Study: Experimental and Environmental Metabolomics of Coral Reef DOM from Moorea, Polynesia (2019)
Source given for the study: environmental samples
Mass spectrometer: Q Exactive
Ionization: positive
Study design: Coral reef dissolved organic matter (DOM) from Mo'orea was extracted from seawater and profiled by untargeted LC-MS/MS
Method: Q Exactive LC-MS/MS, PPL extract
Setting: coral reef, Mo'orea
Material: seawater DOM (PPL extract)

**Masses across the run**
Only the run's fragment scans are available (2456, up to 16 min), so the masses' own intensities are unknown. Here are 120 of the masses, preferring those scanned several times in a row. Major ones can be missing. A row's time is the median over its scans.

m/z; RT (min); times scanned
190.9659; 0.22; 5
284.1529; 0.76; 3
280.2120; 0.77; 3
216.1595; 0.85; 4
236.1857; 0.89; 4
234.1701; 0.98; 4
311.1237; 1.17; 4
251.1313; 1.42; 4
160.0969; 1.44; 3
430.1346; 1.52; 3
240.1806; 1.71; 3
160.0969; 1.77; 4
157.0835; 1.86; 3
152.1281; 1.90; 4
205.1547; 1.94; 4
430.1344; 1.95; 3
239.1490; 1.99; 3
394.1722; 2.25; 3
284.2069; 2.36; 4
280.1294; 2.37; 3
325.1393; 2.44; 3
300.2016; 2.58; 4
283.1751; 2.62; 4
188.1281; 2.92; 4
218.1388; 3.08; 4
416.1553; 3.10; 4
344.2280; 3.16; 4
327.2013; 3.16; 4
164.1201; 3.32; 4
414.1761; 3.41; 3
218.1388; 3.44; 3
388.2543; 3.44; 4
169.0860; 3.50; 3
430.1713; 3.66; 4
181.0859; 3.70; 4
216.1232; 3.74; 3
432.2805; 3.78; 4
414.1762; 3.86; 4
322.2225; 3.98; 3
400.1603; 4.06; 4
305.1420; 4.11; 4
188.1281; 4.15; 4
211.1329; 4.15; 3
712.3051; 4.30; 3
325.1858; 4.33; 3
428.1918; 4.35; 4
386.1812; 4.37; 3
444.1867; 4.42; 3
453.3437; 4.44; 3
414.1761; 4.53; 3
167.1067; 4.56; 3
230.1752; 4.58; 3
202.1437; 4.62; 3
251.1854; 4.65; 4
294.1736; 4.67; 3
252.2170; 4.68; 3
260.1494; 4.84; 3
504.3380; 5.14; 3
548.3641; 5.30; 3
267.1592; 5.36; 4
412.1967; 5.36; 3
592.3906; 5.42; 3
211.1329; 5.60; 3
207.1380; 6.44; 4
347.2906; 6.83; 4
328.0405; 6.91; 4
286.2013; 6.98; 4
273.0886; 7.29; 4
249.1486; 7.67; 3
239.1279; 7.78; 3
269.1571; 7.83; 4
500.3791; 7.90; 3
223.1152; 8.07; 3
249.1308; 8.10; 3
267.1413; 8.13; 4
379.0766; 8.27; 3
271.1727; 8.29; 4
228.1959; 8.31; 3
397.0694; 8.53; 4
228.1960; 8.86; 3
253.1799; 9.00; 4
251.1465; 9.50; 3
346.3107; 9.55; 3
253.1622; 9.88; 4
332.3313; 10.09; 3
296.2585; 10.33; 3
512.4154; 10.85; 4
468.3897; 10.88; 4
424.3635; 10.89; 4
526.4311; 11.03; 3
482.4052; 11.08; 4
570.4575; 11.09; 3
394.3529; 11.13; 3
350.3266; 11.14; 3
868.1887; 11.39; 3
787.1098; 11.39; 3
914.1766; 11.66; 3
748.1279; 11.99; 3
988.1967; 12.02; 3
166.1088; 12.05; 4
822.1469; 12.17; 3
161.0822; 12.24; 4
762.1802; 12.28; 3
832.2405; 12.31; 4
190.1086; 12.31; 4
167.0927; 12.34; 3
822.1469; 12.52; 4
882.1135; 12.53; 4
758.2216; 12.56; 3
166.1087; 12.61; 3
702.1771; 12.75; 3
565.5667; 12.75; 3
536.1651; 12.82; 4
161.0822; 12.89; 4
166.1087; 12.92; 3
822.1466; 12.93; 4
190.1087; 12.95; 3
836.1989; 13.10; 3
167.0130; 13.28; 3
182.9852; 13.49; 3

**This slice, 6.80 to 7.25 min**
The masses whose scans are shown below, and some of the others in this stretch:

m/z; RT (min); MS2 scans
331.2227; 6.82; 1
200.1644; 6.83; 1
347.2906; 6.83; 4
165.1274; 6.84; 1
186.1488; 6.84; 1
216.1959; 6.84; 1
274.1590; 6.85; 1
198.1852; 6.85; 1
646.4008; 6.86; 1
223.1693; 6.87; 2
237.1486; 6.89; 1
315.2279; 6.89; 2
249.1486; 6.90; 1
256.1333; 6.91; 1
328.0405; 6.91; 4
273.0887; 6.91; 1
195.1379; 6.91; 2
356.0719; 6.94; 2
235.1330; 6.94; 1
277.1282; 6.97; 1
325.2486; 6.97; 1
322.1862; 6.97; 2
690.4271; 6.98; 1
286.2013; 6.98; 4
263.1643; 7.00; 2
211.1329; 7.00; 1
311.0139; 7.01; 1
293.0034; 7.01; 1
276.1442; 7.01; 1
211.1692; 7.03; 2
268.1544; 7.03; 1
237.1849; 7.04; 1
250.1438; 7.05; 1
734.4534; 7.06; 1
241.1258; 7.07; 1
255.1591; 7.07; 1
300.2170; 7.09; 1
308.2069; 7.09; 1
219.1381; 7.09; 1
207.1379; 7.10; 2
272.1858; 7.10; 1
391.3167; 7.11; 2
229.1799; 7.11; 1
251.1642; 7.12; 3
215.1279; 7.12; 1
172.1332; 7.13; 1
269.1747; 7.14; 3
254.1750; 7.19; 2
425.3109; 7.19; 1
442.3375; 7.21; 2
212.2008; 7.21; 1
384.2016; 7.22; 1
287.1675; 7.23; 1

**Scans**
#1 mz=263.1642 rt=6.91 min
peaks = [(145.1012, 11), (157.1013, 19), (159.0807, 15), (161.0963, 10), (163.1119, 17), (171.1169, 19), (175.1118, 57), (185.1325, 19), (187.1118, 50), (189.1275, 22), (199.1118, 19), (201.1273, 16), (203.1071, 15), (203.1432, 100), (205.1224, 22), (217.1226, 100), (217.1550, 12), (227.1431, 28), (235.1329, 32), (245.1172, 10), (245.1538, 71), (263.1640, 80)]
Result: Composition C16H23O3+; not identified further. Estimated probability 1.00.

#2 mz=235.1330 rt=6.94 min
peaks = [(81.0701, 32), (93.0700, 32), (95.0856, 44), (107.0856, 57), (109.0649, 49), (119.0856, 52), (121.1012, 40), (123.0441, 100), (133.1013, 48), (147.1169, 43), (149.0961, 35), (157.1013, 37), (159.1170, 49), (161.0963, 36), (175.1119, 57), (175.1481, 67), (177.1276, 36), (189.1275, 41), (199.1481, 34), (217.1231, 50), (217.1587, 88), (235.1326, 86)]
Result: Composition C14H19O3+; not identified further. Estimated probability 1.00.

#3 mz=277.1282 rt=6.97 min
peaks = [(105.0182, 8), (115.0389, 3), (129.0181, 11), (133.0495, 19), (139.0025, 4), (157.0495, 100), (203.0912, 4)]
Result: [M+H]+ of Triethyl citrate (C12H20O7); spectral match. CCOC(=O)CC(O)(CC(=O)OCC)C(=O)OCC Regioisomers cannot be ruled out by MS2.

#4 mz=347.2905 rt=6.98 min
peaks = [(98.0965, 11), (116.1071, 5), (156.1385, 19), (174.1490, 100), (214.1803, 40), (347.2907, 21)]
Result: Composition C18H39N2O4+; not identified further. Estimated probability 0.92.

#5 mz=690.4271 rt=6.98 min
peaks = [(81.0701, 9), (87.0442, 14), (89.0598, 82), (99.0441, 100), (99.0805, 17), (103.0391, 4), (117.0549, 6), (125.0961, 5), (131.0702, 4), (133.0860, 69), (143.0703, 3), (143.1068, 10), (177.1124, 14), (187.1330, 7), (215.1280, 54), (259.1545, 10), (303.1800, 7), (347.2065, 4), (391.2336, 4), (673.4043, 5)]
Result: Likely formula C31H60O15 ([M+NH4]+, ion C31H64NO15+). Estimated probability 0.96.
Ranked candidates for C31H60O15 [M+NH4]+: C#CCOCCOCCOCCOCCOCCOCCOCCOCCOCCOCCOCCOCCOCCOCCO, p=19%; C=CC(=O)OCCOCCOCCOCCOCCOCCOCCOCCOCCOCCOCCOCCOCCOCC, p=6%; none of these, p=75%

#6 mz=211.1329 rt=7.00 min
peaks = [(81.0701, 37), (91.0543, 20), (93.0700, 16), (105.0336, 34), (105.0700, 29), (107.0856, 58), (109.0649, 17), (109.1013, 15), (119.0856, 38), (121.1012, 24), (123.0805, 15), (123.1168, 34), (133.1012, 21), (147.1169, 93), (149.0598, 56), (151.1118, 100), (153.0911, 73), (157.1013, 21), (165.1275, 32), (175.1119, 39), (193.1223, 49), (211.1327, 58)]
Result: Likely formula C12H18O3 ([M+H]+, ion C12H19O3+). Estimated probability 0.78.

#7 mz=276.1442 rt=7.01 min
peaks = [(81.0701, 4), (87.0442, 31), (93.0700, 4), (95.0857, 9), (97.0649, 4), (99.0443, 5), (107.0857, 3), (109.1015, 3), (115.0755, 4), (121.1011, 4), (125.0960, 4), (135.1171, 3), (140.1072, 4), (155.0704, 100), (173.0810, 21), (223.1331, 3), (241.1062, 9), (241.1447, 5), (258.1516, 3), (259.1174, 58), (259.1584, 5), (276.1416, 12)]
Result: Likely formula C12H18O6 ([M+NH4]+, ion C12H22NO6+). Estimated probability 0.95.

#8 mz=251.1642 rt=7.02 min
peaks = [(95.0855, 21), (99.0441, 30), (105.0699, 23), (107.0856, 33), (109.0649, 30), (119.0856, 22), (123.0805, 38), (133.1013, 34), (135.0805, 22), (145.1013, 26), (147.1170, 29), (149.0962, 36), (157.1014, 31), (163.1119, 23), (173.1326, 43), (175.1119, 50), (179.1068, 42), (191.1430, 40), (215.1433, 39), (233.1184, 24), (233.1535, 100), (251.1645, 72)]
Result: Composition C15H23O3+; not identified further. Estimated probability 1.00.

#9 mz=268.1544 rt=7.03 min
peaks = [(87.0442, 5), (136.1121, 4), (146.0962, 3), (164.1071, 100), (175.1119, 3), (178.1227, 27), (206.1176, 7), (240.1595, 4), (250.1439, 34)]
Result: Composition C14H22NO4+; not identified further. Estimated probability 1.00.

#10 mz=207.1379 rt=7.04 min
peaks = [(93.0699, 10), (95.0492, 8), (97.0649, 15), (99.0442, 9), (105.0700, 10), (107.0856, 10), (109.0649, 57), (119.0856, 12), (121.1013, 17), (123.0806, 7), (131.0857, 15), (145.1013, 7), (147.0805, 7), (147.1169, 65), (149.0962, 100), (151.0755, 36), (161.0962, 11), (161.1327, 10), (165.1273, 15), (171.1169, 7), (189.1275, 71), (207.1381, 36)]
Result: Composition C13H19O2+; not identified further. Estimated probability 1.00.

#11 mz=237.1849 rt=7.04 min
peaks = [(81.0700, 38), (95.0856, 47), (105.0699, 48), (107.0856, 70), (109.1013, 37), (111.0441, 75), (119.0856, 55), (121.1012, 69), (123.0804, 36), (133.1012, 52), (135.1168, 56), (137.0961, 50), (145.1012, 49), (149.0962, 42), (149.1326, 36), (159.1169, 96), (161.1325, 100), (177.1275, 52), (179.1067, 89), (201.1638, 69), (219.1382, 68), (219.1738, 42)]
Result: Composition C15H25O2+; not identified further. Estimated probability 1.00.

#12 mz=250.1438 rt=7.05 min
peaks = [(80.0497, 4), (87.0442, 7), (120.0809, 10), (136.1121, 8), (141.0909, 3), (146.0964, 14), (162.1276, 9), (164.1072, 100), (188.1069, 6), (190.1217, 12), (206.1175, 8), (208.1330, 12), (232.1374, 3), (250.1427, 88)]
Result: Composition C14H20NO3+; not identified further. Estimated probability 1.00.

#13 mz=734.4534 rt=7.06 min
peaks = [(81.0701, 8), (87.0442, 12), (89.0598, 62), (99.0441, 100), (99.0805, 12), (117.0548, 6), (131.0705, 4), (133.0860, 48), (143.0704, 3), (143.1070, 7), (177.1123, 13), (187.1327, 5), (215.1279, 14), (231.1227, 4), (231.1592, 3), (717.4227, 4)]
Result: Likely formula C33H64O16 ([M+NH4]+, ion C33H68NO16+). Estimated probability 0.97.

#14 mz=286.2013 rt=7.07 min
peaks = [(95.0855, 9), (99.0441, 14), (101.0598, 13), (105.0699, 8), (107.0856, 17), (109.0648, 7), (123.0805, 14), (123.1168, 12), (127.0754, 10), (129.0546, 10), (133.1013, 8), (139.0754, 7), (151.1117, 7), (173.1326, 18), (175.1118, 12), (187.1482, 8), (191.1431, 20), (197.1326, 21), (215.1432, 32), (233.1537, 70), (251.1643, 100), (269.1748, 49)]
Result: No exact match. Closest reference: Isolactarorufin, CC1(C)CC2C(C1)C(C)(O)C13CC1(COC3=O)C2O ([M+NH4]+ 284.1856), shifted by +2.0157 (+H2). 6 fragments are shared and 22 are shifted. Formula C15H24O4, [M+NH4]+. Treat the relationship as a lead only.

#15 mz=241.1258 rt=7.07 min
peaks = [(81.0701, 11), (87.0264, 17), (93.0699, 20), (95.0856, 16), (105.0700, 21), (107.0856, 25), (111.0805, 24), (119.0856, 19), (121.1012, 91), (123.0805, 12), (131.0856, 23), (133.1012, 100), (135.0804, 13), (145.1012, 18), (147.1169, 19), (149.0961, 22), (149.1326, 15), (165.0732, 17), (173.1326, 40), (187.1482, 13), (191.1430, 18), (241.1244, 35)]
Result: Composition C13H21O2S+; not identified further. Estimated probability 0.98.

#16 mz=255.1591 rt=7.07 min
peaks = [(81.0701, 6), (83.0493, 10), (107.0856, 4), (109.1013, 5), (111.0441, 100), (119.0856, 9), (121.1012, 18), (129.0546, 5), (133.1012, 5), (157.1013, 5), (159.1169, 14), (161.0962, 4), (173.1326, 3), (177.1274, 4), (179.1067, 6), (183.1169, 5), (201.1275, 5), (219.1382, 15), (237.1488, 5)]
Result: Composition C14H23O4+; not identified further. Estimated probability 1.00.

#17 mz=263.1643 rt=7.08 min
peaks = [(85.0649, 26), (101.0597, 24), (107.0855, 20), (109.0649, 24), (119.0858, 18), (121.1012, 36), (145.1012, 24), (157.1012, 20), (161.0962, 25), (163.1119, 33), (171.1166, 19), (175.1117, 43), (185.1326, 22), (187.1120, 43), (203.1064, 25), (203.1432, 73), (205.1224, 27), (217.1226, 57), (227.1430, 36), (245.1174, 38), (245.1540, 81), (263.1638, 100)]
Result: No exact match. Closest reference: Dihydroartemisinin, CC1CCC2C(C)C(O)OC3OC4(C)CCC1C32OO4 ([M+H-2H2O]+ 249.1485), shifted by +14.0157 (+CH2). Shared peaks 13, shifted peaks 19. That gives C16H23O3+. The link is tentative.

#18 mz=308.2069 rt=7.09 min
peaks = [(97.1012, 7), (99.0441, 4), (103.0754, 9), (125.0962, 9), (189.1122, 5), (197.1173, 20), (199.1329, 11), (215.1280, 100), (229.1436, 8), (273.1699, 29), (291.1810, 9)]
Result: Likely formula C14H26O6 ([M+NH4]+, ion C14H30NO6+). Estimated probability 1.00.
Ranked candidates for C14H26O6 [M+NH4]+: COCCOCCOC(=O)CCCCCCCC(=O)O (in silico), p=13%; none of these, p=87%

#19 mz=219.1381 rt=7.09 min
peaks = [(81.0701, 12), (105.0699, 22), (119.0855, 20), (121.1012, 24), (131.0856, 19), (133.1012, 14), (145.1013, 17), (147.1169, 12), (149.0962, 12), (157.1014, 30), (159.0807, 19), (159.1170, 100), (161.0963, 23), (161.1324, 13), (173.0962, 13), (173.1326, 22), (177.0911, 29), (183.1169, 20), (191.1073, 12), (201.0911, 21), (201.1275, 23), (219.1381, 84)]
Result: Composition C14H19O2+; not identified further. Estimated probability 1.00.

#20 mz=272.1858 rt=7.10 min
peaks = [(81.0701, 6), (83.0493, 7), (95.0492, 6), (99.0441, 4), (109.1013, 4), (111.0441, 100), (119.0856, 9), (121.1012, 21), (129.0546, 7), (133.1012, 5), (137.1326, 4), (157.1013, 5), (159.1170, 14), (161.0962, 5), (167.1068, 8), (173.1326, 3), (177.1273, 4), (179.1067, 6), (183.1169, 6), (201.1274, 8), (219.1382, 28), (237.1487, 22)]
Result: Composition C14H26NO4+; not identified further. Estimated probability 1.00.

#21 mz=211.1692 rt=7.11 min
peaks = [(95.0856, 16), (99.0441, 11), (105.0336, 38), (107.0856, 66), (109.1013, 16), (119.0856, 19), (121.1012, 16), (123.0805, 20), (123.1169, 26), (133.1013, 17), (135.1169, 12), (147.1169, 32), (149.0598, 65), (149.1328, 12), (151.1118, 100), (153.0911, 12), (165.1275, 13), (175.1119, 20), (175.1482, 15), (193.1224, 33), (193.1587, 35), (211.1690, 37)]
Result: Likely formula C13H22O2 ([M+H]+, ion C13H23O2+). Estimated probability 0.90.

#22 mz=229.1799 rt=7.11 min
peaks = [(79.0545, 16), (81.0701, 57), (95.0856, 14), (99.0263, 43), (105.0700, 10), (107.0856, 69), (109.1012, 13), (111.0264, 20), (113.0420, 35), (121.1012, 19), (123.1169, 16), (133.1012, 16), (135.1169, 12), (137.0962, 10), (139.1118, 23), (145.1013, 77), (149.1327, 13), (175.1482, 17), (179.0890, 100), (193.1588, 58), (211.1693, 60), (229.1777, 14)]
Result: Likely formula C13H24O3 ([M+H]+, ion C13H25O3+). Estimated probability 0.87.

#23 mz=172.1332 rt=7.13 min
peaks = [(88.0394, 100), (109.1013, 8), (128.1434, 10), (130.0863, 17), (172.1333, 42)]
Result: Likely formula C9H17NO2 ([M+H]+, ion C9H18NO2+). Estimated probability 0.81.

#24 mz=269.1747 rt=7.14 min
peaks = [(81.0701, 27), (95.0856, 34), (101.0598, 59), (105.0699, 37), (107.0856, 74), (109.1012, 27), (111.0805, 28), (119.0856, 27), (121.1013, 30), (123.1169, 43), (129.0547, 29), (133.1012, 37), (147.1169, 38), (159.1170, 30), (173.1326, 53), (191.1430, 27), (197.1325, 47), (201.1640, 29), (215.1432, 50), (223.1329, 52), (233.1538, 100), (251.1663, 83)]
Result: Composition C15H25O4+; not identified further. Estimated probability 1.00.

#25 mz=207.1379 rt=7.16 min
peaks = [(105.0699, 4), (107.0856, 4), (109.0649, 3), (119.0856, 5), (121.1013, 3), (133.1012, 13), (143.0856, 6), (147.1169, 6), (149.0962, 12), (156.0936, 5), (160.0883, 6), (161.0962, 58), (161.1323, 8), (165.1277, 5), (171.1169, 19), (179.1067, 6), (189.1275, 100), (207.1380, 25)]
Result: Composition C13H19O2+; not identified further. Estimated probability 1.00.

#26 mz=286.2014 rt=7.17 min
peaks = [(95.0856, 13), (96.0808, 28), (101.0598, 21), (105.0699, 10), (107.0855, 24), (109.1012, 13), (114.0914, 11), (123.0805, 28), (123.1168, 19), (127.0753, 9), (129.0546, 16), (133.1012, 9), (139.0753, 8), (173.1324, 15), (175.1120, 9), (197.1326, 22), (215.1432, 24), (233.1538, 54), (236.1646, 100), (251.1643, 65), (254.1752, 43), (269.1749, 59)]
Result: Composition C15H28NO4+; not identified further. Estimated probability 1.00.

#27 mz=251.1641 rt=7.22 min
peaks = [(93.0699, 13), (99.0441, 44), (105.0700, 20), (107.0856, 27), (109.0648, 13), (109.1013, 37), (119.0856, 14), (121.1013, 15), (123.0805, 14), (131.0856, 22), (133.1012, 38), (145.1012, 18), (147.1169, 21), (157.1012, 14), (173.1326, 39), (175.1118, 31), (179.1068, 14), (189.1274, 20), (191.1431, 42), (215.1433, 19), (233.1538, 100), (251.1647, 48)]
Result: Composition C15H23O3+; not identified further. Estimated probability 1.00.

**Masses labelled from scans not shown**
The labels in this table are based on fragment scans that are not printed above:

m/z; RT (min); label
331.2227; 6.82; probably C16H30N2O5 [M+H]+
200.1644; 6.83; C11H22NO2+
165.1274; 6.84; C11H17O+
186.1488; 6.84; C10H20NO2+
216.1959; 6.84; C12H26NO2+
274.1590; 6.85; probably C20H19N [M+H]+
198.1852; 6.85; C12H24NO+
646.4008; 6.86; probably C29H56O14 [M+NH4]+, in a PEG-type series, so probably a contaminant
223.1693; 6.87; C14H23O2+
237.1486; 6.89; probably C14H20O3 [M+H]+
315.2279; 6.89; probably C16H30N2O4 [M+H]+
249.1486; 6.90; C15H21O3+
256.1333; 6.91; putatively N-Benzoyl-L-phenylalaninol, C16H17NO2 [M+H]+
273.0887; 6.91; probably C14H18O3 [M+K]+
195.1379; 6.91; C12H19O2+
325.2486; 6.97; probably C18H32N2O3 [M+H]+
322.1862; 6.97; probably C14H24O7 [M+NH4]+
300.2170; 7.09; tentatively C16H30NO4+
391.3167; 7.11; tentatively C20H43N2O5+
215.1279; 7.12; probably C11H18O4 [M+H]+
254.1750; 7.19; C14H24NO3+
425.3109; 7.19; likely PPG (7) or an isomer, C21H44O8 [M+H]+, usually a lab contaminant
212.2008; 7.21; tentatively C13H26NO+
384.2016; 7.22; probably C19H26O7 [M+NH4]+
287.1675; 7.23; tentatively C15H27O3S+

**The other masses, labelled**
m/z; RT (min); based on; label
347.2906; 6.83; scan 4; C18H39N2O4+
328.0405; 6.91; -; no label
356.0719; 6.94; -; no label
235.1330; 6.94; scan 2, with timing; probably [M+H]+ of the molecule that gives 273.0887 (C14H18O3)
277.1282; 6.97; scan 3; putatively Triethyl citrate, C12H20O7 [M+H]+, usually a lab contaminant
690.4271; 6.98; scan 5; probably C31H60O15 [M+NH4]+, in a PEG-type series, so probably a contaminant
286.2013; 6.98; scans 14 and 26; probably C15H24O4 [M+NH4]+
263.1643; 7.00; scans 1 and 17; C16H23O3+
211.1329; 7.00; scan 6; probably C12H18O3 [M+H]+
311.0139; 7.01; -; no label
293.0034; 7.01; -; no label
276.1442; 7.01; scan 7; probably C12H18O6 [M+NH4]+
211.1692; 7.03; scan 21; probably C13H22O2 [M+H]+
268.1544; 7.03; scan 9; C14H22NO4+
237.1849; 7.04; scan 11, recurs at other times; C15H25O2+ (perhaps background, or a peak's tail)
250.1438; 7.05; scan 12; C14H20NO3+
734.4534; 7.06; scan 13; probably C33H64O16 [M+NH4]+, in a PEG-type series, so probably a contaminant
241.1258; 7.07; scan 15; C13H21O2S+
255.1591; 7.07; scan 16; C14H23O4+
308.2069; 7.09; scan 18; probably C14H26O6 [M+NH4]+
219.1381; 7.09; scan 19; C14H19O2+
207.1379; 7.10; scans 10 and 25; C13H19O2+
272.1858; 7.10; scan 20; C14H26NO4+
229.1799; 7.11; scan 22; probably C13H24O3 [M+H]+
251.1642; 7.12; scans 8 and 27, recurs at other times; C15H23O3+ (perhaps background, or a peak's tail)
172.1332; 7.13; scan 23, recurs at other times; probably C9H17NO2 [M+H]+ (perhaps background, or a peak's tail)
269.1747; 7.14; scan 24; C15H25O4+
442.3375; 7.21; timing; probably [M+NH4]+ of the molecule that gives 425.3109 (likely PPG (7) or an isomer), usually a lab contaminant

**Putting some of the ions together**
- At 6.91 min, 2 masses probably come from one molecule, C14H18O3: 273.0887 [M+K]+ and 235.1330 [M+H]+.
- At 7.19 min, 2 masses probably come from one molecule, likely PPG (7) or an isomer (C21H44O8), usually a lab contaminant: 425.3109 [M+H]+ and 442.3375 [M+NH4]+.